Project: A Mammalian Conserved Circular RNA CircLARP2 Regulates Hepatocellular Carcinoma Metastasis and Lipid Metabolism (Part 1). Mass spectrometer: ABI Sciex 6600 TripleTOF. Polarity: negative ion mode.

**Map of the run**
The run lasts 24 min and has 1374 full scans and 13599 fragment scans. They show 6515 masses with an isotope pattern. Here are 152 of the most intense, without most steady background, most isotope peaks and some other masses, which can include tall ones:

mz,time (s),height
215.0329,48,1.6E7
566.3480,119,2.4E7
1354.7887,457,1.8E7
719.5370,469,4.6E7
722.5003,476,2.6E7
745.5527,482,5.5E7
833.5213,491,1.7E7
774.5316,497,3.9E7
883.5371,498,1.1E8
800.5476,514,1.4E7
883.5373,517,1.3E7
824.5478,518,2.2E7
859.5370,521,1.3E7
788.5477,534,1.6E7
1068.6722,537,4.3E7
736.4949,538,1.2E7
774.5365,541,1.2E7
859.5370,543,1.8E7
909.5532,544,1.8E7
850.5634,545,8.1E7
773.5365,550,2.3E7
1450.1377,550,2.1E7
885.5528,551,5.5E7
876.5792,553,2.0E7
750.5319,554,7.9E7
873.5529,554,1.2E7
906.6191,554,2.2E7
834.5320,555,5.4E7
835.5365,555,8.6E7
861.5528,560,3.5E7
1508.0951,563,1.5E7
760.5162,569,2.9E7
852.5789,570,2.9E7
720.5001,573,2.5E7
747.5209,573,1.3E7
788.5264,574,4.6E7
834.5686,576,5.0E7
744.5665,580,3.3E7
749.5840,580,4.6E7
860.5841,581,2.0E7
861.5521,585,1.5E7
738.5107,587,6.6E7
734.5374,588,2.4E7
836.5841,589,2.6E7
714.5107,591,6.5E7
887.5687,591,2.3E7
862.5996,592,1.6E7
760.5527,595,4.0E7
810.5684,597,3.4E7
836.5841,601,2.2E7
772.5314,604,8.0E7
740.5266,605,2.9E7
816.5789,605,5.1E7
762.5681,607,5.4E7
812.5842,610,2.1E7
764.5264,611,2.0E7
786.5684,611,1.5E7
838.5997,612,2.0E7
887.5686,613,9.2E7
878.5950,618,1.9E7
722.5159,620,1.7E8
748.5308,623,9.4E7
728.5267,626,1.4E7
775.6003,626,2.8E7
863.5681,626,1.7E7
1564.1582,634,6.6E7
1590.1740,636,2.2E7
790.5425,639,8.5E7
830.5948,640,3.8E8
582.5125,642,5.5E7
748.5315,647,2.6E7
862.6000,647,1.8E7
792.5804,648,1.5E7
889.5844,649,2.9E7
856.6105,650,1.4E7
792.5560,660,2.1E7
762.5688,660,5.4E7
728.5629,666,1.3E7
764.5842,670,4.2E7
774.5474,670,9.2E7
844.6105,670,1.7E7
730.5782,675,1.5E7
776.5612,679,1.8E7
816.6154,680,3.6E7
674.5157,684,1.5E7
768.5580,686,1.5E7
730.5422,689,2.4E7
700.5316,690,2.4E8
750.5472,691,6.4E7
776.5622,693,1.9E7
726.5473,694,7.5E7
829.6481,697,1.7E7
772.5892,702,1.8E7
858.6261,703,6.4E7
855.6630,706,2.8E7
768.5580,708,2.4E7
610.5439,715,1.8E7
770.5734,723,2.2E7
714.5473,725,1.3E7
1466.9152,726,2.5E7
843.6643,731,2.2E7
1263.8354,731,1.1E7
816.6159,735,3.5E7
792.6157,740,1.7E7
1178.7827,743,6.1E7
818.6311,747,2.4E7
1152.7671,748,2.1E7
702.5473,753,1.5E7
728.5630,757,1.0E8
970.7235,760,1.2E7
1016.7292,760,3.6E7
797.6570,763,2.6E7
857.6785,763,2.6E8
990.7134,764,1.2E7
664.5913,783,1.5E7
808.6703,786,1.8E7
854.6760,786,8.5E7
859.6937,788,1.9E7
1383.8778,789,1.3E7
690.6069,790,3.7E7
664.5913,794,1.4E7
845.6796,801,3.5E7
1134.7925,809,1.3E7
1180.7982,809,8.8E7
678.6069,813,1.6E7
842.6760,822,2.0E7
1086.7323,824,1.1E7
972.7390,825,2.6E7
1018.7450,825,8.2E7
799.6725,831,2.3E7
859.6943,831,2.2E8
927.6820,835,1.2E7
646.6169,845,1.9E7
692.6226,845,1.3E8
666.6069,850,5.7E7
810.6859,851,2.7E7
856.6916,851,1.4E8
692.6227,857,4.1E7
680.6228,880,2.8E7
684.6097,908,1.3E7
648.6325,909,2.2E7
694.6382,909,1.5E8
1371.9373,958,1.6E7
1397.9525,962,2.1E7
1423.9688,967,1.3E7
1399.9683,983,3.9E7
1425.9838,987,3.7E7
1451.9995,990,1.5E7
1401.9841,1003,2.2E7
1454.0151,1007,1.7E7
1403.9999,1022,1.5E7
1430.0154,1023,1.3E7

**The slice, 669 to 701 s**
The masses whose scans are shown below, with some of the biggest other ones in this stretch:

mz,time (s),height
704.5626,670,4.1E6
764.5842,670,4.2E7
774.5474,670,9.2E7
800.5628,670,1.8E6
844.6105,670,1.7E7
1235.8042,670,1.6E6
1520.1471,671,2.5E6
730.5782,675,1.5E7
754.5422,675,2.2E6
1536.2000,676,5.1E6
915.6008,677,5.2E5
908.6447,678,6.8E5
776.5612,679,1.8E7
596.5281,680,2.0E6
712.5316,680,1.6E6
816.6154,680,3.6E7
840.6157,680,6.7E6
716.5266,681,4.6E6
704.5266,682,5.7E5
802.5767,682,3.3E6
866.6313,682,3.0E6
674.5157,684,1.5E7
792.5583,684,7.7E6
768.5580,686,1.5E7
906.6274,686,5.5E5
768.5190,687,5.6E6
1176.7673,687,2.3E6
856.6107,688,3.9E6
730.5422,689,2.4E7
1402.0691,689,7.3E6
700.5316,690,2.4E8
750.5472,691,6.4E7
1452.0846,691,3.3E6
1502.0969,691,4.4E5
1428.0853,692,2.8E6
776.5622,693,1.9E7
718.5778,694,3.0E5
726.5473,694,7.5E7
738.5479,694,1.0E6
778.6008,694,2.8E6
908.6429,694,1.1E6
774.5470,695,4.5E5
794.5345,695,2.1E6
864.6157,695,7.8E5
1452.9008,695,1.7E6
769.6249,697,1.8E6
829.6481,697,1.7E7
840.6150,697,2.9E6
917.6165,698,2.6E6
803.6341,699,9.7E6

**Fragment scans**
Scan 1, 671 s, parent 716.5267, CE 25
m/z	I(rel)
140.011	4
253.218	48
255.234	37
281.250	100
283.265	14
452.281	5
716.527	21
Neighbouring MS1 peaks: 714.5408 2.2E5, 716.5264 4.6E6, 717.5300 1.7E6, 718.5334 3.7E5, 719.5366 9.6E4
PE 34:1, C39H76NO8P, [M-H]-; phosphatidylethanolamine by its class-specific fragments.
Annotated peaks:
  140.011 C2H7NO4P-
  253.218 C16H29O2-
  255.234 C16H31O2-
  281.250 C18H33O2-
  283.265 C18H35O2-
  716.527 precursor

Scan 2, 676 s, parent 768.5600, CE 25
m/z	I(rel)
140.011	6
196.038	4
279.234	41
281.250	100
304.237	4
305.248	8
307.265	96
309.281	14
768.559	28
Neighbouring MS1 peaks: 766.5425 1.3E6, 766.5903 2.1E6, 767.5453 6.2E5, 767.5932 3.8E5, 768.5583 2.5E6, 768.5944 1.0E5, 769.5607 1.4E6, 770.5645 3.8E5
The fragments point to phosphatidylethanolamine: PE 18:1_20:2, C43H80NO8P, [M-H]-. Double-bond positions are not determined.
Annotated peaks:
  196.038 C5H11NO5P-
  279.234 C18H31O2-
  281.250 C18H33O2-
  307.265 C20H35O2-
  309.281 C20H37O2-
  768.559 precursor

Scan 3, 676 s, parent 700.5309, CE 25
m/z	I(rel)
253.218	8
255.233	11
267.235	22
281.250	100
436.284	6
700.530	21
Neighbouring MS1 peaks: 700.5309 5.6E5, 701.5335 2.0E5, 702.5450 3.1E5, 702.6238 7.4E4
Ion C39H75NO7P-, likely [M-H]- of C39H76NO7P; structure open. (p = 0.98). Likely class: Glycerophospholipids.
Annotated peaks:
  253.218 C16H29O2-
  255.233 C16H31O2-
  267.235 C17H31O2-
  281.250 C18H33O2-
  436.284 C21H43NO6P-
  700.530 precursor

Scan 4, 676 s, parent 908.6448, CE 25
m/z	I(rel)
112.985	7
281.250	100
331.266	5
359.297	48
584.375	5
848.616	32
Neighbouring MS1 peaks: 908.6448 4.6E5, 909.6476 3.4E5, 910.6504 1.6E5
Fragments are those of a phosphatidylcholine. Mass fits PC 18:1_24:4, C50H90NO8P, as [M+HCOO]-.
Annotated peaks:
  281.250 C18H33O2-
  359.297 C24H39O2-
  584.375 C31H55NO7P-

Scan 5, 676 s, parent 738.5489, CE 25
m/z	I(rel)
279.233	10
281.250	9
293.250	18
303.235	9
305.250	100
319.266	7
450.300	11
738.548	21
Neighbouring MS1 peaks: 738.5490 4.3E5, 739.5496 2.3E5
Ion C42H77NO7P-, likely [M-H]- of C42H78NO7P; structure open. (p = 0.97). Likely class: Glycerophospholipids.
Annotated peaks:
  279.233 C18H31O2-
  281.250 C18H33O2-
  293.250 C19H33O2-
  303.235 C20H31O2-
  305.250 C20H33O2-
  319.266 C21H35O2-
  450.300 C22H45NO6P-
  738.548 precursor

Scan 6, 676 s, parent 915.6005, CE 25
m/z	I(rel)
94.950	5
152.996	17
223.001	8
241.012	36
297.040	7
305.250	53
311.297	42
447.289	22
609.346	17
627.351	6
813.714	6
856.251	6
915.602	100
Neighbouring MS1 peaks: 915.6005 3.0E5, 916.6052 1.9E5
Level 3: PI 20:0_20:3 | C49H89O13P | [M-H]-.
Annotated peaks:
  152.996 C3H6O5P-
  241.012 C6H10O8P-
  297.040 C9H14O9P-
  305.250 C20H33O2-
  311.297 C20H39O2-
  447.289 C23H44O6P-
  915.602 precursor

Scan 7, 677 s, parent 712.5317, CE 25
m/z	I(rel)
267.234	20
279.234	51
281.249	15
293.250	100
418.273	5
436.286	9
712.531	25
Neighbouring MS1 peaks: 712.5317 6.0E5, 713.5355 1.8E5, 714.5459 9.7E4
Best ion formula, uncertain: C40H75NO7P-.
Annotated peaks:
  267.234 C17H31O2-
  279.234 C18H31O2-
  281.249 C18H33O2-
  293.250 C19H33O2-
  418.273 C21H41NO5P-
  712.531 precursor

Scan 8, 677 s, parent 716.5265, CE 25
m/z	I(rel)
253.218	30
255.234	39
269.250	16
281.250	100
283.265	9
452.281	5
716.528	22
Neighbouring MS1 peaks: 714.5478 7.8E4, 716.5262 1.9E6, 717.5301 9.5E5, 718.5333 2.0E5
[M-H]- of PE 16:0_18:1, C39H76NO8P (rule-based lipid annotation).
Annotated peaks:
  253.218 C16H29O2-
  255.234 C16H31O2-
  269.250 C17H33O2-
  281.250 C18H33O2-
  283.265 C18H35O2-
  716.528 precursor

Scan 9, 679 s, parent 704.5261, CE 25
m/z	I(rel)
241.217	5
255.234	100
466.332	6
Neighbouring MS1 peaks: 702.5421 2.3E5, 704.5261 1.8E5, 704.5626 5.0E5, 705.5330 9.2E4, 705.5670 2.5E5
Ion C38H75NO8P-, likely [M-H]- of C38H76NO8P; structure open. (p = 0.85) Likely class: Glycerophospholipids. The spectrum may be mixed.
Annotated peaks:
  241.217 C15H29O2-
  255.234 C16H31O2-
  466.332 C23H49NO6P-

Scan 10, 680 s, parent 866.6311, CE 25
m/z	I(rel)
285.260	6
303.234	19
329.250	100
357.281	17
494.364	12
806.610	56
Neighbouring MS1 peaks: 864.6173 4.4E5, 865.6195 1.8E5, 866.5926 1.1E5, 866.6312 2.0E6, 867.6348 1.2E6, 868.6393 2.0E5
Tentatively the lipid PC O-40:5 (C48H88NO7P, [M+HCOO]-). (p = 0.63).
Annotated peaks:
  285.260 C21H33-
  303.234 C20H31O2-
  329.250 C22H33O2-
  357.281 C24H37O2-
  494.364 C25H53NO6P-
  806.610 C47H85NO7P- (C2H4O2 lost)

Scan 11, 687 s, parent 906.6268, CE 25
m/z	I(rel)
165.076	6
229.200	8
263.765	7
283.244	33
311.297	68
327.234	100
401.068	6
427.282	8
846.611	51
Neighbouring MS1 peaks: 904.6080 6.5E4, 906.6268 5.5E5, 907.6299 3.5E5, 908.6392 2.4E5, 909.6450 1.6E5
Tentatively the lipid PC 42:6 (C50H88NO8P, [M+HCOO]-). (p = 0.66).
Annotated peaks:
  165.076 C6H13O5-
  283.244 C21H31-
  311.297 C20H39O2-
  327.234 C22H31O2-

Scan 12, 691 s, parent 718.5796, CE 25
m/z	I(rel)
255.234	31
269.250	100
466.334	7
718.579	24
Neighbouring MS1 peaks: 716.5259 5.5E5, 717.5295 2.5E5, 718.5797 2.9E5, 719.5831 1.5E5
Tentatively the lipid PE O-35:0 (C40H82NO7P, [M-H]-). (p = 0.69).
Annotated peaks:
  255.234 C16H31O2-
  269.250 C17H33O2-
  718.579 precursor

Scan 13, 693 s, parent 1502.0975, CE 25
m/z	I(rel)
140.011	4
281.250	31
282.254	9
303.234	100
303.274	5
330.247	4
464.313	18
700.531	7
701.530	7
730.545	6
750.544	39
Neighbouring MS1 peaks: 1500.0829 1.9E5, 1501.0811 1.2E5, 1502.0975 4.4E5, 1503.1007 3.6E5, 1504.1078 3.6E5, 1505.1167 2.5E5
Best ion formula, uncertain: C86H155N2O14P2-. This ion alone may not settle the call. (p = 0.50).
Annotated peaks:
  281.250 C18H33O2-
  303.234 C20H31O2-

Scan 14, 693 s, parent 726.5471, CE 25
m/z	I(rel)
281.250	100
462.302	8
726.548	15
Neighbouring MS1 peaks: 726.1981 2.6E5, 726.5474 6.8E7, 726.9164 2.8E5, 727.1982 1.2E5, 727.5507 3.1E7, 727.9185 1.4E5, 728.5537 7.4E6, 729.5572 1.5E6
Lipid PE O-36:3 (C41H78NO7P, [M-H]-); chains and positions are not fixed. (p = 0.98).
Annotated peaks:
  281.250 C18H33O2-
  726.548 precursor

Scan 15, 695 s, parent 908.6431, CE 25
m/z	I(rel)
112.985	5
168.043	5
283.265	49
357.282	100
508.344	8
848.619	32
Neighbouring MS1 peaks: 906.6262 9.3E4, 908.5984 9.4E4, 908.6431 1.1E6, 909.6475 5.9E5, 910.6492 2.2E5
The fragments point to phosphatidylcholine: PC 18:0_24:5, C50H90NO8P, [M+HCOO]-.
Annotated peaks:
  168.043 C4H11NO4P-
  283.265 C18H35O2-
  357.282 C24H37O2-
  508.344 C25H51NO7P-
  848.619 C49H87NO8P- (C2H4O2 lost)

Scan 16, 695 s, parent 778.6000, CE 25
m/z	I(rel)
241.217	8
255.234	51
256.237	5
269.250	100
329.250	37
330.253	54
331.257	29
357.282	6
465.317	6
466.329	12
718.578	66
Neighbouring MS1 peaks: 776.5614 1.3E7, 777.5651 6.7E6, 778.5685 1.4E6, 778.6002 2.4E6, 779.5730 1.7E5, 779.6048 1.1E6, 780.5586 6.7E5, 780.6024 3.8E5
Composition C42H85NO9P-; not identified further. (p = 0.99). Likely class: Glycerophospholipids.
Annotated peaks:
  241.217 C15H29O2-
  255.234 C16H31O2-
  269.250 C17H33O2-
  329.250 C22H33O2-
  718.578 C40H81NO7P- (C2H4O2 lost)

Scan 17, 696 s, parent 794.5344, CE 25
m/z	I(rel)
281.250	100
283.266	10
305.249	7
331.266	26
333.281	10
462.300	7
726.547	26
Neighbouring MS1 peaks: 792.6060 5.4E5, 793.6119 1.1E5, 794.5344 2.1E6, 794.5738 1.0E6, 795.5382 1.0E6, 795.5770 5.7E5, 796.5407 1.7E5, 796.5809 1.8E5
Elutes with scan 14, and the two masses fit one molecule, C41H78NO7P, as [M-H]- there and [M-H+HCOONa]- here. Lipid PE O-36:3 (C41H78NO7P, [M-H+HCOONa]-); chains and positions are not fixed. This ion alone may not settle the call. (p = 0.91).
Annotated peaks:
  281.250 C18H33O2-
  283.266 C18H35O2-
  305.249 C20H33O2-
  331.266 C22H35O2-
  333.281 C22H37O2-
  462.300 C23H45NO6P-
  726.547 C41H77NO7P- (CHNaO2 lost)

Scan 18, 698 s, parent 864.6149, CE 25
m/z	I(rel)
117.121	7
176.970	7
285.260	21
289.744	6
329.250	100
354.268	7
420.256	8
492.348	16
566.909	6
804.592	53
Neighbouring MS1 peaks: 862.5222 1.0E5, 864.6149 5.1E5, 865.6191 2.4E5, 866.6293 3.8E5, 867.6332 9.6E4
Ion C49H87NO9P-, likely [M+HCOO]- of C48H86NO7P; structure open. (p = 0.95). Likely class: Glycerophospholipids.
Annotated peaks:
  285.260 C21H33-
  329.250 C22H33O2-
  420.256 C27H34NO3-
  492.348 C25H51NO6P-
  804.592 C47H83NO7P- (C2H4O2 lost)

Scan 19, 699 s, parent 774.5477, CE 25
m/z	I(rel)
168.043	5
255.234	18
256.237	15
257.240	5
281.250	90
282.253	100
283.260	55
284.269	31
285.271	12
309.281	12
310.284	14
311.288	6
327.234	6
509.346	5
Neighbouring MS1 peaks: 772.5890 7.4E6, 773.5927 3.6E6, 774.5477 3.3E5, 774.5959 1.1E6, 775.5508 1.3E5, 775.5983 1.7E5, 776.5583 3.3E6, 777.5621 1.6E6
Best ion formula, uncertain: C45H77NO7P-. Some main peaks are unassigned, so the spectrum may be mixed. The spectrum may be mixed.

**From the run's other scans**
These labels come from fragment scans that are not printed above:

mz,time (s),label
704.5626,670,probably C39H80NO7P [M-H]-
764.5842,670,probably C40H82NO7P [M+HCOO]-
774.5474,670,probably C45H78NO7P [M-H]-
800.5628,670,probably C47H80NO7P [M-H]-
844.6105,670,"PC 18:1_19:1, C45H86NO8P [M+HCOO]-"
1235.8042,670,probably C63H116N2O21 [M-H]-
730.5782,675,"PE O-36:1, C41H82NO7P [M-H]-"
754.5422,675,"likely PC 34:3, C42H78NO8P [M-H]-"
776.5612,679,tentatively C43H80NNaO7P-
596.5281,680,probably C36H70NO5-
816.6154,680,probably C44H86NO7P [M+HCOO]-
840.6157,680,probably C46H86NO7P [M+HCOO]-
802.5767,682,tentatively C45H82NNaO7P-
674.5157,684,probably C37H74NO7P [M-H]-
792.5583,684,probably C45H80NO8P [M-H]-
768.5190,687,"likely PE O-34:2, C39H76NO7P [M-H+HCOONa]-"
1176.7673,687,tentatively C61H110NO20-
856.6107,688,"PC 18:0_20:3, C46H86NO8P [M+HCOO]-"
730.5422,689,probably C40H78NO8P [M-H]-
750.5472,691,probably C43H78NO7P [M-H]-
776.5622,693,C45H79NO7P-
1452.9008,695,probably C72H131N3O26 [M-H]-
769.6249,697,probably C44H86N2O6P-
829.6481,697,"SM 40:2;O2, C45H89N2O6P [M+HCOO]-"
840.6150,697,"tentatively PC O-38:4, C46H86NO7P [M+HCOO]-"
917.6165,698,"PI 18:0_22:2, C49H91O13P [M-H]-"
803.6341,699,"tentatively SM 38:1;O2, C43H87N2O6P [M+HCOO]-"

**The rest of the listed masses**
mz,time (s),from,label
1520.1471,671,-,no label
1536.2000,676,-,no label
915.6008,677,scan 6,"PI 20:0_20:3, C49H89O13P [M-H]-"
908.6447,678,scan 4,"PC 18:1_24:4, C50H90NO8P [M+HCOO]-"
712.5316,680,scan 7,tentatively C40H75NO7P-
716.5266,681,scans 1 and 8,"PE 34:1, C39H76NO8P [M-H]-"
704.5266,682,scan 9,probably C38H76NO8P [M-H]- (the spectrum may be mixed)
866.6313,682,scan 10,"tentatively PC O-40:5, C48H88NO7P [M+HCOO]-"
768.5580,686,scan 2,"PE 18:1_20:2, C43H80NO8P [M-H]-"
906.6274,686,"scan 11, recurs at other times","tentatively PC 42:6, C50H88NO8P [M+HCOO]- (perhaps background, or a peak's tail)"
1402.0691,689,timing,probably [2M-H]- of the molecule that gives 768.5190 (likely PE O-34:2)
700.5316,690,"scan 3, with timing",probably [M-H]- of the molecule that gives 768.5190 (likely PE O-34:2)
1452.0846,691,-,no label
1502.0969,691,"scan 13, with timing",probably [2M-H]- of the molecule that gives 750.5472 (C43H78NO7P)
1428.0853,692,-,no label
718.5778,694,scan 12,"tentatively PE O-35:0, C40H82NO7P [M-H]-"
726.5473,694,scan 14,"PE O-36:3, C41H78NO7P [M-H]-"
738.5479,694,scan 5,probably C42H78NO7P [M-H]-
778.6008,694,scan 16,C42H85NO9P-
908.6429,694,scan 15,"PC 18:0_24:5, C50H90NO8P [M+HCOO]-"
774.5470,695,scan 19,tentatively C45H77NO7P- (the spectrum may be mixed)
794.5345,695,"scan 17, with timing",probably [M-H+HCOONa]- of the molecule that gives 726.5473 (PE O-36:3)
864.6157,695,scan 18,probably C48H86NO7P [M+HCOO]-

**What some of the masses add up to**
- At 687 s, 3 masses probably come from one molecule, likely PE O-34:2 (C39H76NO7P): 768.5190 [M-H+HCOONa]-, 700.5316 [M-H]- and 1402.0691 [2M-H]-.
- At 691 s, 2 masses probably come from one molecule, C43H78NO7P: 750.5472 [M-H]- and 1502.0969 [2M-H]-.
- At 694 s, 2 masses probably come from one molecule, PE O-36:3 (C41H78NO7P): 726.5473 [M-H]- and 794.5345 [M-H+HCOONa]-.